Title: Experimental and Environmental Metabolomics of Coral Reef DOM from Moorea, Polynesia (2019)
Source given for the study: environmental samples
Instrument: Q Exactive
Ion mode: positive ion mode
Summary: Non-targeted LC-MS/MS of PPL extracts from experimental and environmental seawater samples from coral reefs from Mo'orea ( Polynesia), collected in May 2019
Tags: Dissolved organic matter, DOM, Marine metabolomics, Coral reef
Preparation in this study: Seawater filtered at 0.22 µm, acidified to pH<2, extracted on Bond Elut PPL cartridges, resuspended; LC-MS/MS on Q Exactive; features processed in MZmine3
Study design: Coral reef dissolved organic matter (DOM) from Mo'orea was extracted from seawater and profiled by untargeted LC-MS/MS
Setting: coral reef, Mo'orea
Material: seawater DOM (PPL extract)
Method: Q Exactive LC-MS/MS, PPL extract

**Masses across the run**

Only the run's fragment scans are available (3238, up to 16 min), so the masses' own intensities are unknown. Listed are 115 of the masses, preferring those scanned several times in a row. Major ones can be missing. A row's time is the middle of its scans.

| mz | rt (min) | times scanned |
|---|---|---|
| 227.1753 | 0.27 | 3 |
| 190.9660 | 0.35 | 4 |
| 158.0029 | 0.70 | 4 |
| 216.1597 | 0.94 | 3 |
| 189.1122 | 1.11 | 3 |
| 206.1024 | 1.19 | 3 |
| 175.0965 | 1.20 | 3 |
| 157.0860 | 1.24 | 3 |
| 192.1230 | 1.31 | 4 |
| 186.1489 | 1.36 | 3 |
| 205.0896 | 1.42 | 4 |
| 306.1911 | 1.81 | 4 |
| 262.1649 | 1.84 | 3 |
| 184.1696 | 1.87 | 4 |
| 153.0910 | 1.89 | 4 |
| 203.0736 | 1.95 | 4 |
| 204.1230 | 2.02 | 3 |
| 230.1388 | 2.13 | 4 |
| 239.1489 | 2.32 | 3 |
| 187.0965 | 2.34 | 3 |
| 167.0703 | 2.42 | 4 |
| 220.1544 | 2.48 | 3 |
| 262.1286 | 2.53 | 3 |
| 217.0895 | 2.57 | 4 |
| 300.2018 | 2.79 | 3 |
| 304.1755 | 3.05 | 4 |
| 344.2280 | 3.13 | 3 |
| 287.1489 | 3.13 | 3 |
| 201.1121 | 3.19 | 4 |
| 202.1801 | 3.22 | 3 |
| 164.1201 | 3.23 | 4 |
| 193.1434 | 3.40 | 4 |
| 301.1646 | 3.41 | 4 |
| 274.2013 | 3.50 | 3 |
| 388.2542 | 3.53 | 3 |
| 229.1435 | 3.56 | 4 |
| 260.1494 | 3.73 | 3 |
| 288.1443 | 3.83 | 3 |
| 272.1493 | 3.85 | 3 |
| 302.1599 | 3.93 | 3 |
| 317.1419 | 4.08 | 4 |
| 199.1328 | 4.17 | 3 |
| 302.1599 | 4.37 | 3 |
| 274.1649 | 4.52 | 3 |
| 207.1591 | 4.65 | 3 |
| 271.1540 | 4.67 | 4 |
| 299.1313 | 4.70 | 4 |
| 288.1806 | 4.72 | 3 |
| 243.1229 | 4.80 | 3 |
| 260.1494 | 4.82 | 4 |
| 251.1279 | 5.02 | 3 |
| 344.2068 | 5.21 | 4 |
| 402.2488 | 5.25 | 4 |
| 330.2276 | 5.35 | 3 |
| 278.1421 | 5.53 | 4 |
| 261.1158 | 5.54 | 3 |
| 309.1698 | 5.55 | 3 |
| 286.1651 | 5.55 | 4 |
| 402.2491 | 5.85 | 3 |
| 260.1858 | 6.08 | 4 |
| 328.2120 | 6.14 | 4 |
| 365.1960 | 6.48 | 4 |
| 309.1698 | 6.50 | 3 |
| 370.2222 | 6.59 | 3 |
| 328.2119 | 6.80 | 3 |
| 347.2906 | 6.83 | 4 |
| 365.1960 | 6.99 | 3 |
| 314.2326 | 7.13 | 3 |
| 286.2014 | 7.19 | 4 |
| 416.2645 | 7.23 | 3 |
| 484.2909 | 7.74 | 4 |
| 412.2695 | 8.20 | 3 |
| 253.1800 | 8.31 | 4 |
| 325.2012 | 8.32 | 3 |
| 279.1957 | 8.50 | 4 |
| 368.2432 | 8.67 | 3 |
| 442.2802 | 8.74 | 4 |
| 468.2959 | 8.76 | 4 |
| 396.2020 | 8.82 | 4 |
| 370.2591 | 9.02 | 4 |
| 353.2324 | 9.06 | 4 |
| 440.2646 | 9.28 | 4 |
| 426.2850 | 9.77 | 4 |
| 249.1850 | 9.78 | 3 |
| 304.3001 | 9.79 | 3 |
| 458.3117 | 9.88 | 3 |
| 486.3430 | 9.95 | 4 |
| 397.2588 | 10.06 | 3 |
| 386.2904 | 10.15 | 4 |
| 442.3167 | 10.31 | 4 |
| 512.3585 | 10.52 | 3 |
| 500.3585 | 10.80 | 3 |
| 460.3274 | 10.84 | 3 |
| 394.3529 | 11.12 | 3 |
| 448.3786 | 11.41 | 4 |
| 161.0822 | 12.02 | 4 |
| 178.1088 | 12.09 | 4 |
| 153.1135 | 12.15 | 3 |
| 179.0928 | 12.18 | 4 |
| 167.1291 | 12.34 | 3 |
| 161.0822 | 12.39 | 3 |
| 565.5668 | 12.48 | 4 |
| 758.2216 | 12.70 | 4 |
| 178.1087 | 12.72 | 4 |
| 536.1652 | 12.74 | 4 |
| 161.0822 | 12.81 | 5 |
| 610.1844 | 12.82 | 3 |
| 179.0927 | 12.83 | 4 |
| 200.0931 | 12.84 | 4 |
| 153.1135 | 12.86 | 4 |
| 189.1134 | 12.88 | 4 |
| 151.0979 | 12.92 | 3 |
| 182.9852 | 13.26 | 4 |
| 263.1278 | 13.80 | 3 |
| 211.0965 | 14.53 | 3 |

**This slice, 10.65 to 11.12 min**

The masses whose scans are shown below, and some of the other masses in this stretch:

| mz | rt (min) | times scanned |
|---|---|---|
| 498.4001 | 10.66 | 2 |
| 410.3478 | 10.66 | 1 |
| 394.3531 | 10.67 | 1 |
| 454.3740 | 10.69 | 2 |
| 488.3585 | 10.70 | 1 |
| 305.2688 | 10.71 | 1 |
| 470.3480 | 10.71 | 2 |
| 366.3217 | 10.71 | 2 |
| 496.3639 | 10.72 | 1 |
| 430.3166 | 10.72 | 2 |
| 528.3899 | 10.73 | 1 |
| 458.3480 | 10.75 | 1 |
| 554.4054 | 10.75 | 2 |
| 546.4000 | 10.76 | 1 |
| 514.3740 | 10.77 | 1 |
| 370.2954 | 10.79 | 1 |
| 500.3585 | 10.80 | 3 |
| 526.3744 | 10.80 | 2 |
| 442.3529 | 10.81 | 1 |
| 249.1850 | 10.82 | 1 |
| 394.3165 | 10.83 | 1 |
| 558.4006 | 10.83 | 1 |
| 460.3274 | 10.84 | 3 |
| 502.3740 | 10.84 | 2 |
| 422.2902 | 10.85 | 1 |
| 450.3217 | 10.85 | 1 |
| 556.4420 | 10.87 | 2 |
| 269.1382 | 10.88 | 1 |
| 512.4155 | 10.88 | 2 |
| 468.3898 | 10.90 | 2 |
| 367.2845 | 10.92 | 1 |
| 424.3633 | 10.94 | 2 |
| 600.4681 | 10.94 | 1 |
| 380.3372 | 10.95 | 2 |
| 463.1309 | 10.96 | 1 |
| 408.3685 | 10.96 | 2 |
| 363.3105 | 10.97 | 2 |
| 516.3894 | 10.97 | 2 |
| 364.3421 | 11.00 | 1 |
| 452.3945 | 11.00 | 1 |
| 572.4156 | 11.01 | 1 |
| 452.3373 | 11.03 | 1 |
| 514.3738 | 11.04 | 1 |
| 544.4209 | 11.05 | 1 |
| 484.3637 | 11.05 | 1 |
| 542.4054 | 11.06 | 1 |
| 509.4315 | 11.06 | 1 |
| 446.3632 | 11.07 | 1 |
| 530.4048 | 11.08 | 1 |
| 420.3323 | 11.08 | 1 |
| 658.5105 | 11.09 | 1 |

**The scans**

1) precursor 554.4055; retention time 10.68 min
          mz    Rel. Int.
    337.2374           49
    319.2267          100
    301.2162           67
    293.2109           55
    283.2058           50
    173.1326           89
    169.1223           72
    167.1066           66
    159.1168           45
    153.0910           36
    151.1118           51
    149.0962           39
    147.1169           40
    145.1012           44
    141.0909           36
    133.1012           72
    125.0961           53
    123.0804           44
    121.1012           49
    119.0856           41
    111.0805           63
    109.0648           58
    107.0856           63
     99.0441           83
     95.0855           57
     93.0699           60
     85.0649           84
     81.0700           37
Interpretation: Tentative composition C31H56NO7+.
Peaks: m/z 337.2374 C20H33O4+; m/z 319.2267 C20H31O3+; m/z 301.2162 C20H29O2+; m/z 293.2109 C18H29O3+; m/z 283.2058 C20H27O+; m/z 173.1326 C13H17+; m/z 169.1223 C10H17O2+; m/z 159.1168 C12H15+; m/z 141.0909 C8H13O2+; m/z 119.0856 C9H11+; m/z 111.0805 C7H11O+; m/z 109.0648 C7H9O+; m/z 107.0856 C8H11+; m/z 99.0441 C5H7O2+; m/z 95.0855 C7H11+; m/z 93.0699 C7H9+; m/z 85.0649 C5H9O+; m/z 81.0700 C6H9+

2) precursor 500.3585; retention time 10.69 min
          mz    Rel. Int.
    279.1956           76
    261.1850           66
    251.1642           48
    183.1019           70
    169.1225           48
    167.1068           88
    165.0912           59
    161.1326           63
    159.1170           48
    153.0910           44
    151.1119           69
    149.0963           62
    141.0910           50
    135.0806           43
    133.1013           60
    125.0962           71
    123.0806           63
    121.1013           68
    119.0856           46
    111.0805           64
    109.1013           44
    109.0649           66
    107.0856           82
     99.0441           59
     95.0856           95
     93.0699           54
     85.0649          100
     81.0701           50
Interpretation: Ion C27H50NO7+, likely [M+NH4]+ of C27H46O7; structure open.
Peaks: m/z 279.1956 C17H27O3+; m/z 261.1850 C17H25O2+; m/z 251.1642 C15H23O3+; m/z 183.1019 C10H15O3+; m/z 169.1225 C10H17O2+; m/z 161.1326 C12H17+; m/z 159.1170 C12H15+; m/z 141.0910 C8H13O2+; m/z 119.0856 C9H11+; m/z 111.0805 C7H11O+; m/z 109.1013 C8H13+; m/z 109.0649 C7H9O+; m/z 107.0856 C8H11+; m/z 99.0441 C5H7O2+; m/z 95.0856 C7H11+; m/z 93.0699 C7H9+; m/z 85.0649 C5H9O+; m/z 81.0701 C6H9+

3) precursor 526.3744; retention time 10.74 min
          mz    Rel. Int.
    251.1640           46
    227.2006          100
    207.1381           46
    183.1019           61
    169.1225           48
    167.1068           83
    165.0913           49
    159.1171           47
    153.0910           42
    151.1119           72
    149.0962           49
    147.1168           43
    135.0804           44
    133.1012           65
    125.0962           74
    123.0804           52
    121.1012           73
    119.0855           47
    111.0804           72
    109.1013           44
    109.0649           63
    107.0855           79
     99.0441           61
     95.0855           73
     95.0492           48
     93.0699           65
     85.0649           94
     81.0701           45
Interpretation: Ion C29H52NO7+, likely [M+NH4]+ of C29H48O7; structure open.
Peaks: m/z 251.1640 C15H23O3+; m/z 227.2006 C14H27O2+; m/z 207.1381 C13H19O2+; m/z 183.1019 C10H15O3+; m/z 169.1225 C10H17O2+; m/z 159.1171 C12H15+; m/z 119.0855 C9H11+; m/z 111.0804 C7H11O+; m/z 109.1013 C8H13+; m/z 109.0649 C7H9O+; m/z 107.0855 C8H11+; m/z 99.0441 C5H7O2+; m/z 95.0855 C7H11+; m/z 95.0492 C6H7O+; m/z 93.0699 C7H9+; m/z 85.0649 C5H9O+; m/z 81.0701 C6H9+

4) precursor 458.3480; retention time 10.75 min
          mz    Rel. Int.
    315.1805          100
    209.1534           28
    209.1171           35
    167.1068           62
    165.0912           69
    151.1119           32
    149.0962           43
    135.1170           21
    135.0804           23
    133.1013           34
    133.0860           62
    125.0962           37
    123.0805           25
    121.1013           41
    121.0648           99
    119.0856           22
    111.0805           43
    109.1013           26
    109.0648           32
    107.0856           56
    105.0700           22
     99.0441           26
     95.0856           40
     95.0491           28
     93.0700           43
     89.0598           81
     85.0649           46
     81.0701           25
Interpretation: Tentative composition C25H48NO6+.
Peaks: m/z 315.1805 C16H27O6+ loss of C9H21N; m/z 209.1534 C13H21O2+; m/z 209.1171 C12H17O3+; m/z 135.1170 C10H15+; m/z 119.0856 C9H11+; m/z 111.0805 C7H11O+; m/z 109.1013 C8H13+; m/z 109.0648 C7H9O+; m/z 107.0856 C8H11+; m/z 105.0700 C8H9+; m/z 99.0441 C5H7O2+; m/z 95.0856 C7H11+; m/z 95.0491 C6H7O+; m/z 93.0700 C7H9+; m/z 85.0649 C5H9O+; m/z 81.0701 C6H9+

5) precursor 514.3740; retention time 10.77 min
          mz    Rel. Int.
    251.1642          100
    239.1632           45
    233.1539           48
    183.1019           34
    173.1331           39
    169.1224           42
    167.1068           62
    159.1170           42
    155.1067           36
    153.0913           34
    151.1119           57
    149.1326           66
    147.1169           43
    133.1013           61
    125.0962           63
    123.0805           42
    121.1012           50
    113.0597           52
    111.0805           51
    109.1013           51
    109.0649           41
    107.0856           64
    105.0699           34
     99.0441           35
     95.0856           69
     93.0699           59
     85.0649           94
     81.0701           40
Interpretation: Ion C28H52NO7+, likely [M+NH4]+ of C28H48O7; structure open.
Peaks: m/z 251.1642 C15H23O3+; m/z 233.1539 C15H21O2+; m/z 183.1019 C10H15O3+; m/z 173.1331 C13H17+; m/z 169.1224 C10H17O2+; m/z 159.1170 C12H15+; m/z 155.1067 C9H15O2+; m/z 149.1326 C11H17+; m/z 113.0597 C6H9O2+; m/z 111.0805 C7H11O+; m/z 109.1013 C8H13+; m/z 109.0649 C7H9O+; m/z 107.0856 C8H11+; m/z 105.0699 C8H9+; m/z 99.0441 C5H7O2+; m/z 95.0856 C7H11+; m/z 93.0699 C7H9+; m/z 85.0649 C5H9O+; m/z 81.0701 C6H9+

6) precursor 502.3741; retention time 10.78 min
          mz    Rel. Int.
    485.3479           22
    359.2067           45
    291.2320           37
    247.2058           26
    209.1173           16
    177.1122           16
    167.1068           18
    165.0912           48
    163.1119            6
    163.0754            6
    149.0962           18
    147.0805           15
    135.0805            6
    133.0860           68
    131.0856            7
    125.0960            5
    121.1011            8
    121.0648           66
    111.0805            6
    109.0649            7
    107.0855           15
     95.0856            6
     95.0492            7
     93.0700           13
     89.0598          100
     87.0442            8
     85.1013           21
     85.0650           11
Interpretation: Composition C27H52NO7+; not identified further. Class: Benzene and substituted derivatives.
Peaks: m/z 485.3479 C27H49O7+ loss of NH3; m/z 359.2067 C18H31O7+ loss of C9H21N; m/z 247.2058 C17H27O+; m/z 209.1173 C12H17O3+; m/z 163.1119 C11H15O+; m/z 163.0754 C10H11O2+; m/z 147.0805 C10H11O+; m/z 111.0805 C7H11O+; m/z 109.0649 C7H9O+; m/z 107.0855 C8H11+; m/z 95.0856 C7H11+; m/z 95.0492 C6H7O+; m/z 93.0700 C7H9+; m/z 87.0442 C4H7O2+; m/z 85.1013 C6H13+; m/z 85.0650 C5H9O+

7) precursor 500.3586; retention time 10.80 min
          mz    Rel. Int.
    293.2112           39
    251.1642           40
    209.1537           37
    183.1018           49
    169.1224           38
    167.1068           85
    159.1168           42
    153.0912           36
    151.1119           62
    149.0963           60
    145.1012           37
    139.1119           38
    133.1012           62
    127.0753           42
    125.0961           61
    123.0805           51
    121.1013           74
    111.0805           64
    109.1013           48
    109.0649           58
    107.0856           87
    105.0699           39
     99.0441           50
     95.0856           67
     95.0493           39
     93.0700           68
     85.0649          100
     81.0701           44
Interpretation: Composition C27H50NO7+; not identified further.
Peaks: m/z 293.2112 C18H29O3+; m/z 251.1642 C15H23O3+; m/z 209.1537 C13H21O2+; m/z 183.1018 C10H15O3+; m/z 169.1224 C10H17O2+; m/z 159.1168 C12H15+; m/z 139.1119 C9H15O+; m/z 111.0805 C7H11O+; m/z 109.1013 C8H13+; m/z 109.0649 C7H9O+; m/z 107.0856 C8H11+; m/z 105.0699 C8H9+; m/z 99.0441 C5H7O2+; m/z 95.0856 C7H11+; m/z 95.0493 C6H7O+; m/z 93.0700 C7H9+; m/z 85.0649 C5H9O+; m/z 81.0701 C6H9+

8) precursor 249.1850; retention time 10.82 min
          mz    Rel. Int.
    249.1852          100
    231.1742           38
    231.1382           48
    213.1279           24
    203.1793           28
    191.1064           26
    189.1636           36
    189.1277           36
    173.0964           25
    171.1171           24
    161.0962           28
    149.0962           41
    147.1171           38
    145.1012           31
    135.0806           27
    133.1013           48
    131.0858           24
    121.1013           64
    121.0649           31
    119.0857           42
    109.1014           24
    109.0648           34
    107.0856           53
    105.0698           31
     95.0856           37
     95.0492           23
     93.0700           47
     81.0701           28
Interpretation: Composition C16H25O2+; not identified further.
Peaks: m/z 249.1852 precursor; m/z 231.1742 C16H23O+ loss of H2O; m/z 203.1793 C15H23+ loss of CH2O2; m/z 191.1064 C12H15O2+ loss of C4H10; m/z 189.1636 C14H21+ loss of C2H4O2; m/z 189.1277 C13H17O+ loss of C3H8O; m/z 171.1171 C13H15+; m/z 161.0962 C11H13O+ loss of C5H12O; m/z 119.0857 C9H11+ loss of C7H14O2; m/z 109.1014 C8H13+ loss of C8H12O2; m/z 109.0648 C7H9O+ loss of C9H16O; m/z 107.0856 C8H11+ loss of C8H14O2; m/z 105.0698 C8H9+ loss of C8H16O2; m/z 95.0856 C7H11+ loss of C9H14O2; m/z 95.0492 C6H7O+ loss of C10H18O; m/z 93.0700 C7H9+ loss of C9H16O2; m/z 81.0701 C6H9+ loss of C10H16O2

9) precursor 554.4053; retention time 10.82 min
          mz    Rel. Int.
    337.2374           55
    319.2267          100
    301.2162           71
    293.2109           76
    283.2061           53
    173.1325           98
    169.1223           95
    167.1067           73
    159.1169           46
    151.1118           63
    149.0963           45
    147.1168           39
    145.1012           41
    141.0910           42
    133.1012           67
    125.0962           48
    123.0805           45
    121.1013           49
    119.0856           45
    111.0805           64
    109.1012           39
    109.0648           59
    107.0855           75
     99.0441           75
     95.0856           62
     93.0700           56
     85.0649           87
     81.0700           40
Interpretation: Tentative composition C31H56NO7+.
Peaks: m/z 337.2374 C20H33O4+; m/z 319.2267 C20H31O3+; m/z 301.2162 C20H29O2+; m/z 293.2109 C18H29O3+; m/z 283.2061 C20H27O+; m/z 173.1325 C13H17+; m/z 169.1223 C10H17O2+; m/z 159.1169 C12H15+; m/z 141.0910 C8H13O2+; m/z 119.0856 C9H11+; m/z 111.0805 C7H11O+; m/z 109.1012 C8H13+; m/z 109.0648 C7H9O+; m/z 107.0855 C8H11+; m/z 99.0441 C5H7O2+; m/z 95.0856 C7H11+; m/z 93.0700 C7H9+; m/z 85.0649 C5H9O+; m/z 81.0700 C6H9+

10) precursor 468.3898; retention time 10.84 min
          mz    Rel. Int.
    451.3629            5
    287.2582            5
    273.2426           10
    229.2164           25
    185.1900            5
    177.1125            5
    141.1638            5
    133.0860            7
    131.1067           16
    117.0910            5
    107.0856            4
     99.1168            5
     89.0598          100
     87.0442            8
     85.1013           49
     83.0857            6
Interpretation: Ion C24H54NO7+, likely [M+NH4]+ of C24H50O7; structure open. Class: Organooxygen compounds.
Peaks: m/z 451.3629 C24H51O7+ loss of NH3; m/z 229.2164 C14H29O2+; m/z 185.1900 C12H25O+; m/z 141.1638 C10H21+; m/z 131.1067 C7H15O2+; m/z 117.0910 C6H13O2+; m/z 107.0856 C8H11+; m/z 99.1168 C7H15+; m/z 87.0442 C4H7O2+; m/z 85.1013 C6H13+; m/z 83.0857 C6H11+

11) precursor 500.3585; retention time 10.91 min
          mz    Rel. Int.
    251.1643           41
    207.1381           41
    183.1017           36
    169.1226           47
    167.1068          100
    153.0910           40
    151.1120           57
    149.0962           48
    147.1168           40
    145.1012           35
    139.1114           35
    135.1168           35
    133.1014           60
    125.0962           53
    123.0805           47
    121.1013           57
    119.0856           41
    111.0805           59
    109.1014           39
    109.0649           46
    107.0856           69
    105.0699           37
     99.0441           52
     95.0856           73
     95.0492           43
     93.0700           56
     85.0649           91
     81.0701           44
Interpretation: Ion C27H50NO7+, likely [M+NH4]+ of C27H46O7; structure open.
Peaks: m/z 251.1643 C15H23O3+; m/z 207.1381 C13H19O2+; m/z 183.1017 C10H15O3+; m/z 169.1226 C10H17O2+; m/z 139.1114 C9H15O+; m/z 135.1168 C10H15+; m/z 119.0856 C9H11+; m/z 111.0805 C7H11O+; m/z 109.1014 C8H13+; m/z 109.0649 C7H9O+; m/z 107.0856 C8H11+; m/z 105.0699 C8H9+; m/z 99.0441 C5H7O2+; m/z 95.0856 C7H11+; m/z 95.0492 C6H7O+; m/z 93.0700 C7H9+; m/z 85.0649 C5H9O+; m/z 81.0701 C6H9+

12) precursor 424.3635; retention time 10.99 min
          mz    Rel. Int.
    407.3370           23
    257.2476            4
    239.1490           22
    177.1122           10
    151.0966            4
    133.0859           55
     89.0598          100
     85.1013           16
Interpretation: [M+NH4]+ of C22H46O6; probably Laureth-5, CCCCCCCCCCCCOCCOCCOCCOCCOCCO or a near isomer. Class: Organooxygen compounds.
Peaks: m/z 407.3370 C22H47O6+ loss of NH3; m/z 239.1490 C10H23O6+ loss of C12H27N; m/z 85.1013 C6H13+

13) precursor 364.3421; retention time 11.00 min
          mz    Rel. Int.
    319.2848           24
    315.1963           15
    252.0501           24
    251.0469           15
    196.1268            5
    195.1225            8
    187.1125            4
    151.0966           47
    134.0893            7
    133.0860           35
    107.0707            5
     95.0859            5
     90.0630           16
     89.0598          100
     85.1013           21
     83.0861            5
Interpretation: Tentatively 2-[2-(2-tetradecoxyethoxy)ethoxy]ethanol, CCCCCCCCCCCCCCOCCOCCOCCO or a related isomer (C20H42O4, [M+NH4]+). Class: Organooxygen compounds.
Peaks: m/z 319.2848 C18H39O4+ loss of C2H7N; m/z 107.0707 C4H11O3+; m/z 95.0859 C7H11+; m/z 85.1013 C6H13+; m/z 83.0861 C6H11+

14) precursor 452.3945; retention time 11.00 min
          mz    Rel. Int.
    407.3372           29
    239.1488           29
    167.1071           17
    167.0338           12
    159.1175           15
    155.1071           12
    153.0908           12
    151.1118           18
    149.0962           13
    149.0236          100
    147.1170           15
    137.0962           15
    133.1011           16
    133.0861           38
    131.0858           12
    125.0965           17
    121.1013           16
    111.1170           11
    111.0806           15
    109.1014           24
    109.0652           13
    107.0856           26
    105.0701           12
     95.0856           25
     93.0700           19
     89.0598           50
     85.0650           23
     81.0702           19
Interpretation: Ion C24H54NO6+, likely [M+NH4]+ of C24H50O6; structure open.
Possible structures for C24H50O6 [M+NH4]+ (probability): CCCCCCCCCCCCCCOCCOCCOCCOCCOCCO, p=0.33; not listed, p=0.67
Peaks: m/z 407.3372 C22H47O6+ loss of C2H7N; m/z 239.1488 C10H23O6+; m/z 159.1175 C12H15+; m/z 155.1071 C9H15O2+; m/z 111.1170 C8H15+; m/z 111.0806 C7H11O+; m/z 109.1014 C8H13+; m/z 109.0652 C7H9O+; m/z 107.0856 C8H11+; m/z 105.0701 C8H9+; m/z 95.0856 C7H11+; m/z 93.0700 C7H9+; m/z 85.0650 C5H9O+; m/z 81.0702 C6H9+

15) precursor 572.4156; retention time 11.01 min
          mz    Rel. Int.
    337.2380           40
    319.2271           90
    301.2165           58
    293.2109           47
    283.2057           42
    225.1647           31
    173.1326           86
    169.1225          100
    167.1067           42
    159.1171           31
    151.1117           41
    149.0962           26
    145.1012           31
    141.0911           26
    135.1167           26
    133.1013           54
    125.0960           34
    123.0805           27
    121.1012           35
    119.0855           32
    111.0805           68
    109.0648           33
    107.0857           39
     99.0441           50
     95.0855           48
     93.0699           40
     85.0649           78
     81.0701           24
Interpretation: Tentative composition C31H58NO8+. This ion alone may not settle the call.
Peaks: m/z 337.2380 C20H33O4+; m/z 301.2165 C20H29O2+; m/z 293.2109 C18H29O3+; m/z 283.2057 C20H27O+; m/z 225.1647 C17H21+; m/z 173.1326 C13H17+; m/z 169.1225 C10H17O2+; m/z 159.1171 C12H15+; m/z 141.0911 C8H13O2+; m/z 135.1167 C10H15+; m/z 119.0855 C9H11+; m/z 111.0805 C7H11O+; m/z 109.0648 C7H9O+; m/z 107.0857 C8H11+; m/z 99.0441 C5H7O2+; m/z 95.0855 C7H11+; m/z 93.0699 C7H9+; m/z 85.0649 C5H9O+; m/z 81.0701 C6H9+

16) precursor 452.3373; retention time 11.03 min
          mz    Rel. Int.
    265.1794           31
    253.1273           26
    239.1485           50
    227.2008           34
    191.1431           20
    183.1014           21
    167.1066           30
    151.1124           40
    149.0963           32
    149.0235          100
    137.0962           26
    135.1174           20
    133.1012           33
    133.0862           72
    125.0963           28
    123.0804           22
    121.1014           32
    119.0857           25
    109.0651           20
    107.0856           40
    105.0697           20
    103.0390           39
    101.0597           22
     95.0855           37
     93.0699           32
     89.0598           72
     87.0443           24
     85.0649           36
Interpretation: Tentative composition C26H46NO5+.
Peaks: m/z 265.1794 C16H25O3+ loss of C10H21NO2; m/z 227.2008 C14H27O2+; m/z 191.1431 C13H19O+; m/z 183.1014 C10H15O3+; m/z 149.0235 C8H5O3+; m/z 135.1174 C10H15+; m/z 119.0857 C9H11+; m/z 109.0651 C7H9O+; m/z 107.0856 C8H11+; m/z 105.0697 C8H9+; m/z 103.0390 C4H7O3+; m/z 101.0597 C5H9O2+; m/z 95.0855 C7H11+; m/z 93.0699 C7H9+; m/z 87.0443 C4H7O2+; m/z 85.0649 C5H9O+

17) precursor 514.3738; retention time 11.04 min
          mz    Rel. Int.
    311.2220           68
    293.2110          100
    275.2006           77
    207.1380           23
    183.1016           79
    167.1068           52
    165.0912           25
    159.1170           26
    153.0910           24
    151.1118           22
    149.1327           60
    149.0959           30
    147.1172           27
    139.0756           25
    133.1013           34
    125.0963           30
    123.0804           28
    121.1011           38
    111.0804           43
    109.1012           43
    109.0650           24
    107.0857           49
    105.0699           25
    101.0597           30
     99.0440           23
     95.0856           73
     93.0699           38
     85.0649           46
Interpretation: Ion C28H52NO7+, likely [M+NH4]+ of C28H48O7; structure open.
Peaks: m/z 311.2220 C18H31O4+; m/z 293.2110 C18H29O3+; m/z 275.2006 C18H27O2+; m/z 207.1380 C13H19O2+; m/z 183.1016 C10H15O3+; m/z 159.1170 C12H15+; m/z 149.1327 C11H17+; m/z 139.0756 C8H11O2+; m/z 111.0804 C7H11O+; m/z 109.1012 C8H13+; m/z 109.0650 C7H9O+; m/z 107.0857 C8H11+; m/z 105.0699 C8H9+; m/z 101.0597 C5H9O2+; m/z 99.0440 C5H7O2+; m/z 95.0856 C7H11+; m/z 93.0699 C7H9+; m/z 85.0649 C5H9O+

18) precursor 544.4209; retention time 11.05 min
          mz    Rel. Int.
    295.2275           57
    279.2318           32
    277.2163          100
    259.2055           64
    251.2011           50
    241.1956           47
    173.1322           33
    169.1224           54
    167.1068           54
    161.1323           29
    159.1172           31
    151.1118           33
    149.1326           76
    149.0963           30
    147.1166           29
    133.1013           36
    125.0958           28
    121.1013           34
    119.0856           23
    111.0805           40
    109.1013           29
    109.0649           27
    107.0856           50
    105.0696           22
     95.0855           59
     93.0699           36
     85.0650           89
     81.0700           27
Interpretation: Tentative composition C30H58NO7+.
Peaks: m/z 295.2275 C18H31O3+; m/z 279.2318 C18H31O2+; m/z 277.2163 C18H29O2+; m/z 259.2055 C18H27O+; m/z 251.2011 C16H27O2+; m/z 241.1956 C18H25+; m/z 173.1322 C13H17+; m/z 169.1224 C10H17O2+; m/z 161.1323 C12H17+; m/z 159.1172 C12H15+; m/z 149.1326 C11H17+; m/z 119.0856 C9H11+; m/z 111.0805 C7H11O+; m/z 109.1013 C8H13+; m/z 109.0649 C7H9O+; m/z 107.0856 C8H11+; m/z 105.0696 C8H9+; m/z 95.0855 C7H11+; m/z 93.0699 C7H9+; m/z 85.0650 C5H9O+; m/z 81.0700 C6H9+

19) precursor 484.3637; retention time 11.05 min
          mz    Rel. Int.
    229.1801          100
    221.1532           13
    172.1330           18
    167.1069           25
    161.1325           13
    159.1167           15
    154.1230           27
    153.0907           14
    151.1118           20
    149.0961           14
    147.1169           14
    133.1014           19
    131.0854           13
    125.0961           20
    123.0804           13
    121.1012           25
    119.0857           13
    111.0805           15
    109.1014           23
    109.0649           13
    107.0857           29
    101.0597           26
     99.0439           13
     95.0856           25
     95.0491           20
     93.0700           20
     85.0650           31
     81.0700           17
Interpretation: Tentative composition C27H50NO6+.
Peaks: m/z 229.1801 C13H25O3+; m/z 221.1532 C14H21O2+; m/z 172.1330 C9H18NO2+; m/z 161.1325 C12H17+; m/z 159.1167 C12H15+; m/z 154.1230 C9H16NO+; m/z 119.0857 C9H11+; m/z 111.0805 C7H11O+; m/z 109.1014 C8H13+; m/z 109.0649 C7H9O+; m/z 107.0857 C8H11+; m/z 101.0597 C5H9O2+; m/z 99.0439 C5H7O2+; m/z 95.0856 C7H11+; m/z 95.0491 C6H7O+; m/z 93.0700 C7H9+; m/z 85.0650 C5H9O+; m/z 81.0700 C6H9+

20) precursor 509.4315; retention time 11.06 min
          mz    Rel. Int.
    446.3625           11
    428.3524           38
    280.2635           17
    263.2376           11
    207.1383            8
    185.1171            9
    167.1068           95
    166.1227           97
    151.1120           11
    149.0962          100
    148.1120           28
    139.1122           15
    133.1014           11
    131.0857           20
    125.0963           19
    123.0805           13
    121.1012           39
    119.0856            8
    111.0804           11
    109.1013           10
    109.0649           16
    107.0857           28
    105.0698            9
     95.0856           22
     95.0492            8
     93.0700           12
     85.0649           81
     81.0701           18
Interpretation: Tentative composition C30H57N2O4+.
Peaks: m/z 446.3625 C28H48NO3+; m/z 428.3524 C28H46NO2+; m/z 280.2635 C18H34NO+; m/z 263.2376 C18H31O+; m/z 207.1383 C13H19O2+; m/z 185.1171 C10H17O3+; m/z 166.1227 C10H16NO+; m/z 148.1120 C10H14N+; m/z 139.1122 C9H15O+; m/z 119.0856 C9H11+; m/z 111.0804 C7H11O+; m/z 109.1013 C8H13+; m/z 109.0649 C7H9O+; m/z 107.0857 C8H11+; m/z 105.0698 C8H9+; m/z 95.0856 C7H11+; m/z 95.0492 C6H7O+; m/z 93.0700 C7H9+; m/z 85.0649 C5H9O+; m/z 81.0701 C6H9+

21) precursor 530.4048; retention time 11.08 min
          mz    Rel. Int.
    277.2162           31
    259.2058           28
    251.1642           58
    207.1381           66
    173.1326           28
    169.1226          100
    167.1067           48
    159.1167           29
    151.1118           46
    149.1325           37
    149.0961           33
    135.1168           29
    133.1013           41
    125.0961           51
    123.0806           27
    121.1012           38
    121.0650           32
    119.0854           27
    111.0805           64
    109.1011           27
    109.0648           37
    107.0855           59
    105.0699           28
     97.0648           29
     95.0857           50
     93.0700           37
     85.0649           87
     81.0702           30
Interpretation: Tentative composition C29H56NO7+. This ion alone may not settle the call.
Peaks: m/z 277.2162 C18H29O2+; m/z 259.2058 C18H27O+; m/z 251.1642 C15H23O3+; m/z 207.1381 C13H19O2+; m/z 173.1326 C13H17+; m/z 169.1226 C10H17O2+; m/z 159.1167 C12H15+; m/z 149.1325 C11H17+; m/z 135.1168 C10H15+; m/z 119.0854 C9H11+; m/z 111.0805 C7H11O+; m/z 109.1011 C8H13+; m/z 109.0648 C7H9O+; m/z 107.0855 C8H11+; m/z 105.0699 C8H9+; m/z 97.0648 C6H9O+; m/z 95.0857 C7H11+; m/z 93.0700 C7H9+; m/z 85.0649 C5H9O+; m/z 81.0702 C6H9+

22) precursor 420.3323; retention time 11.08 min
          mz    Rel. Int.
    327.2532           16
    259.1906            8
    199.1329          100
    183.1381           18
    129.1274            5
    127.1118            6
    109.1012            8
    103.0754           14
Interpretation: Tentatively Bis(2-butoxyethyl) decanedioate, CCCCOCCOC(=O)CCCCCCCCC(=O)OCCOCCCC or a related isomer (C22H42O6, [M+NH4]+).
Peaks: m/z 327.2532 C19H35O4+; m/z 259.1906 C14H27O4+ loss of C8H19NO2; m/z 199.1329 C11H19O3+; m/z 183.1381 C11H19O2+; m/z 129.1274 C8H17O+; m/z 127.1118 C8H15O+; m/z 109.1012 C8H13+; m/z 103.0754 C5H11O2+

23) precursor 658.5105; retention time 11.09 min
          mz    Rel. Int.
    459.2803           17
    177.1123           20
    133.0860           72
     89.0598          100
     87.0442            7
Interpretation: Ion C33H72NO11+, likely [M+NH4]+ of C33H68O11; structure open. Class: Organooxygen compounds.
Possible structures for C33H68O11 [M+NH4]+ (probability): C13-Alcohol-10-ethoxylate, CCCCCCCCCCCCCOCCOCCOCCOCCOCCOCCOCCOCCOCCOCCO, p=0.23; CCCCCCCCCCCC(C)OCCOCCOCCOCCOCCOCCOCCOCCOCCOCCO, p=0.20; CC(C)CCCCCCCCCCOCCOCCOCCOCCOCCOCCOCCOCCOCCOCCO, p=0.05; not listed, p=0.52
Peaks: m/z 459.2803 C20H43O11+ loss of C13H29N; m/z 177.1123 C8H17O4+; m/z 89.0598 C4H9O2+; m/z 87.0442 C4H7O2+

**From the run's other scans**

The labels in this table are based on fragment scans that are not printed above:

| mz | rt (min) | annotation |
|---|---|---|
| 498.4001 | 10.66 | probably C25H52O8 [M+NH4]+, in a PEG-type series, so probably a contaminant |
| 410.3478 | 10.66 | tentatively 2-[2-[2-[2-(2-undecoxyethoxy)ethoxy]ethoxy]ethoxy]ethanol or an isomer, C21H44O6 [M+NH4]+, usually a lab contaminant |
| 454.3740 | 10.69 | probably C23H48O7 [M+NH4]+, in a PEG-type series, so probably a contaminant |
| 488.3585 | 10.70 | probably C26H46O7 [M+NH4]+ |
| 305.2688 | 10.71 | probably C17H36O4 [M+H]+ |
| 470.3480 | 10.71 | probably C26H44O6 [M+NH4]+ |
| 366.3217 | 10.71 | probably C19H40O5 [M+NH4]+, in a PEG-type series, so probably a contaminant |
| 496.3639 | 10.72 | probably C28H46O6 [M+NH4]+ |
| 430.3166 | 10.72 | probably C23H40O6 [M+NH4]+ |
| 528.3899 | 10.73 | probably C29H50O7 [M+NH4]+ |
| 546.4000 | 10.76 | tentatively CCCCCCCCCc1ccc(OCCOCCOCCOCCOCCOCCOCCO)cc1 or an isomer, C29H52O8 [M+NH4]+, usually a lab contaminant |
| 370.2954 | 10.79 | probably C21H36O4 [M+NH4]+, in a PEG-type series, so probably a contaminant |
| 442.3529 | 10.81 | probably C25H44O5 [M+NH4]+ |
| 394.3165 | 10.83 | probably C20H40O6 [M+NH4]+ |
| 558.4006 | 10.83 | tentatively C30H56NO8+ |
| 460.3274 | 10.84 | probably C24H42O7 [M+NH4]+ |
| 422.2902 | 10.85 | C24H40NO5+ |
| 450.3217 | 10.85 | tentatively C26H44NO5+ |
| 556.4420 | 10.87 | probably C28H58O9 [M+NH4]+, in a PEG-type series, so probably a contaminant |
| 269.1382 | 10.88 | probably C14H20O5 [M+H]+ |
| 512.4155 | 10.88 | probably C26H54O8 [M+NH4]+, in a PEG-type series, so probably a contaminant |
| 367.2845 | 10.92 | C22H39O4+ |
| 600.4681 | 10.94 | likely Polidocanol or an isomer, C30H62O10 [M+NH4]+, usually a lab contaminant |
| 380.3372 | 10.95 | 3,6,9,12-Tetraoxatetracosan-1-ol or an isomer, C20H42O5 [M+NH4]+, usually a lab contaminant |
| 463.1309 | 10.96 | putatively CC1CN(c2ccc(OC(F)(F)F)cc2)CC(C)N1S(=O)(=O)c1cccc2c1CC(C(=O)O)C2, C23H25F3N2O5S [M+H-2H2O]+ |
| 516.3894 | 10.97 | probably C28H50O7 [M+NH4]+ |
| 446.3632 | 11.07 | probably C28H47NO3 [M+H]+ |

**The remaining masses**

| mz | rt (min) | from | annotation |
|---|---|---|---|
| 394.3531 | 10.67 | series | probably a PEG-type polymer or detergent, one of a series 44.026 Da apart in neutral mass |
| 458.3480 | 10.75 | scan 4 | tentatively C25H48NO6+, in a PEG-type series, so probably a contaminant |
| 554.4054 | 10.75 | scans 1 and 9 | tentatively C31H56NO7+ |
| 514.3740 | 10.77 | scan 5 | probably C28H48O7 [M+NH4]+ |
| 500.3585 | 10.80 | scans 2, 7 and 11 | probably C27H46O7 [M+NH4]+ |
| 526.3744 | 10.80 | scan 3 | probably C29H48O7 [M+NH4]+ |
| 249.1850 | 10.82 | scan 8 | C16H25O2+ |
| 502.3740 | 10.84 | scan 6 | C27H52NO7+, in a PEG-type series, so probably a contaminant |
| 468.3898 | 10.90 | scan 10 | probably C24H50O7 [M+NH4]+, in a PEG-type series, so probably a contaminant |
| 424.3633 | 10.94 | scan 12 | likely Laureth-5 or an isomer, C22H46O6 [M+NH4]+, usually a lab contaminant |
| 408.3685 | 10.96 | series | probably a PEG-type polymer or detergent, one of a series 44.026 Da apart in neutral mass |
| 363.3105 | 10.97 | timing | probably [M+H]+ of the molecule that gives 380.3372 (3,6,9,12-Tetraoxatetracosan-1-ol or an isomer), usually a lab contaminant |
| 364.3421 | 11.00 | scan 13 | tentatively 2-[2-(2-tetradecoxyethoxy)ethoxy]ethanol or an isomer, C20H42O4 [M+NH4]+, usually a lab contaminant |
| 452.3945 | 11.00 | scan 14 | probably C24H50O6 [M+NH4]+, in a PEG-type series, so probably a contaminant |
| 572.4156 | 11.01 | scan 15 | tentatively C31H58NO8+ |
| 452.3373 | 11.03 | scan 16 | tentatively C26H46NO5+ |
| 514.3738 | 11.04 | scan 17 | probably C28H48O7 [M+NH4]+ |
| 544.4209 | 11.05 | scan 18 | tentatively C30H58NO7+ |
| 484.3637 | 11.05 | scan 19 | tentatively C27H50NO6+ |
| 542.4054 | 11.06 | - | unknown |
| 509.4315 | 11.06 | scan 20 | tentatively C30H57N2O4+ |
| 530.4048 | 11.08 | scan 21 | tentatively C29H56NO7+ |
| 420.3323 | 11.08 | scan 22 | tentatively Bis(2-butoxyethyl) decanedioate or an isomer, C22H42O6 [M+NH4]+, usually a lab contaminant |
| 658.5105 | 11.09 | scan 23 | probably C33H68O11 [M+NH4]+ |

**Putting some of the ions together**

- At 10.95 min, 2 masses probably come from one molecule, 3,6,9,12-Tetraoxatetracosan-1-ol or an isomer (C20H42O5), usually a lab contaminant: 380.3372 [M+NH4]+ and 363.3105 [M+H]+.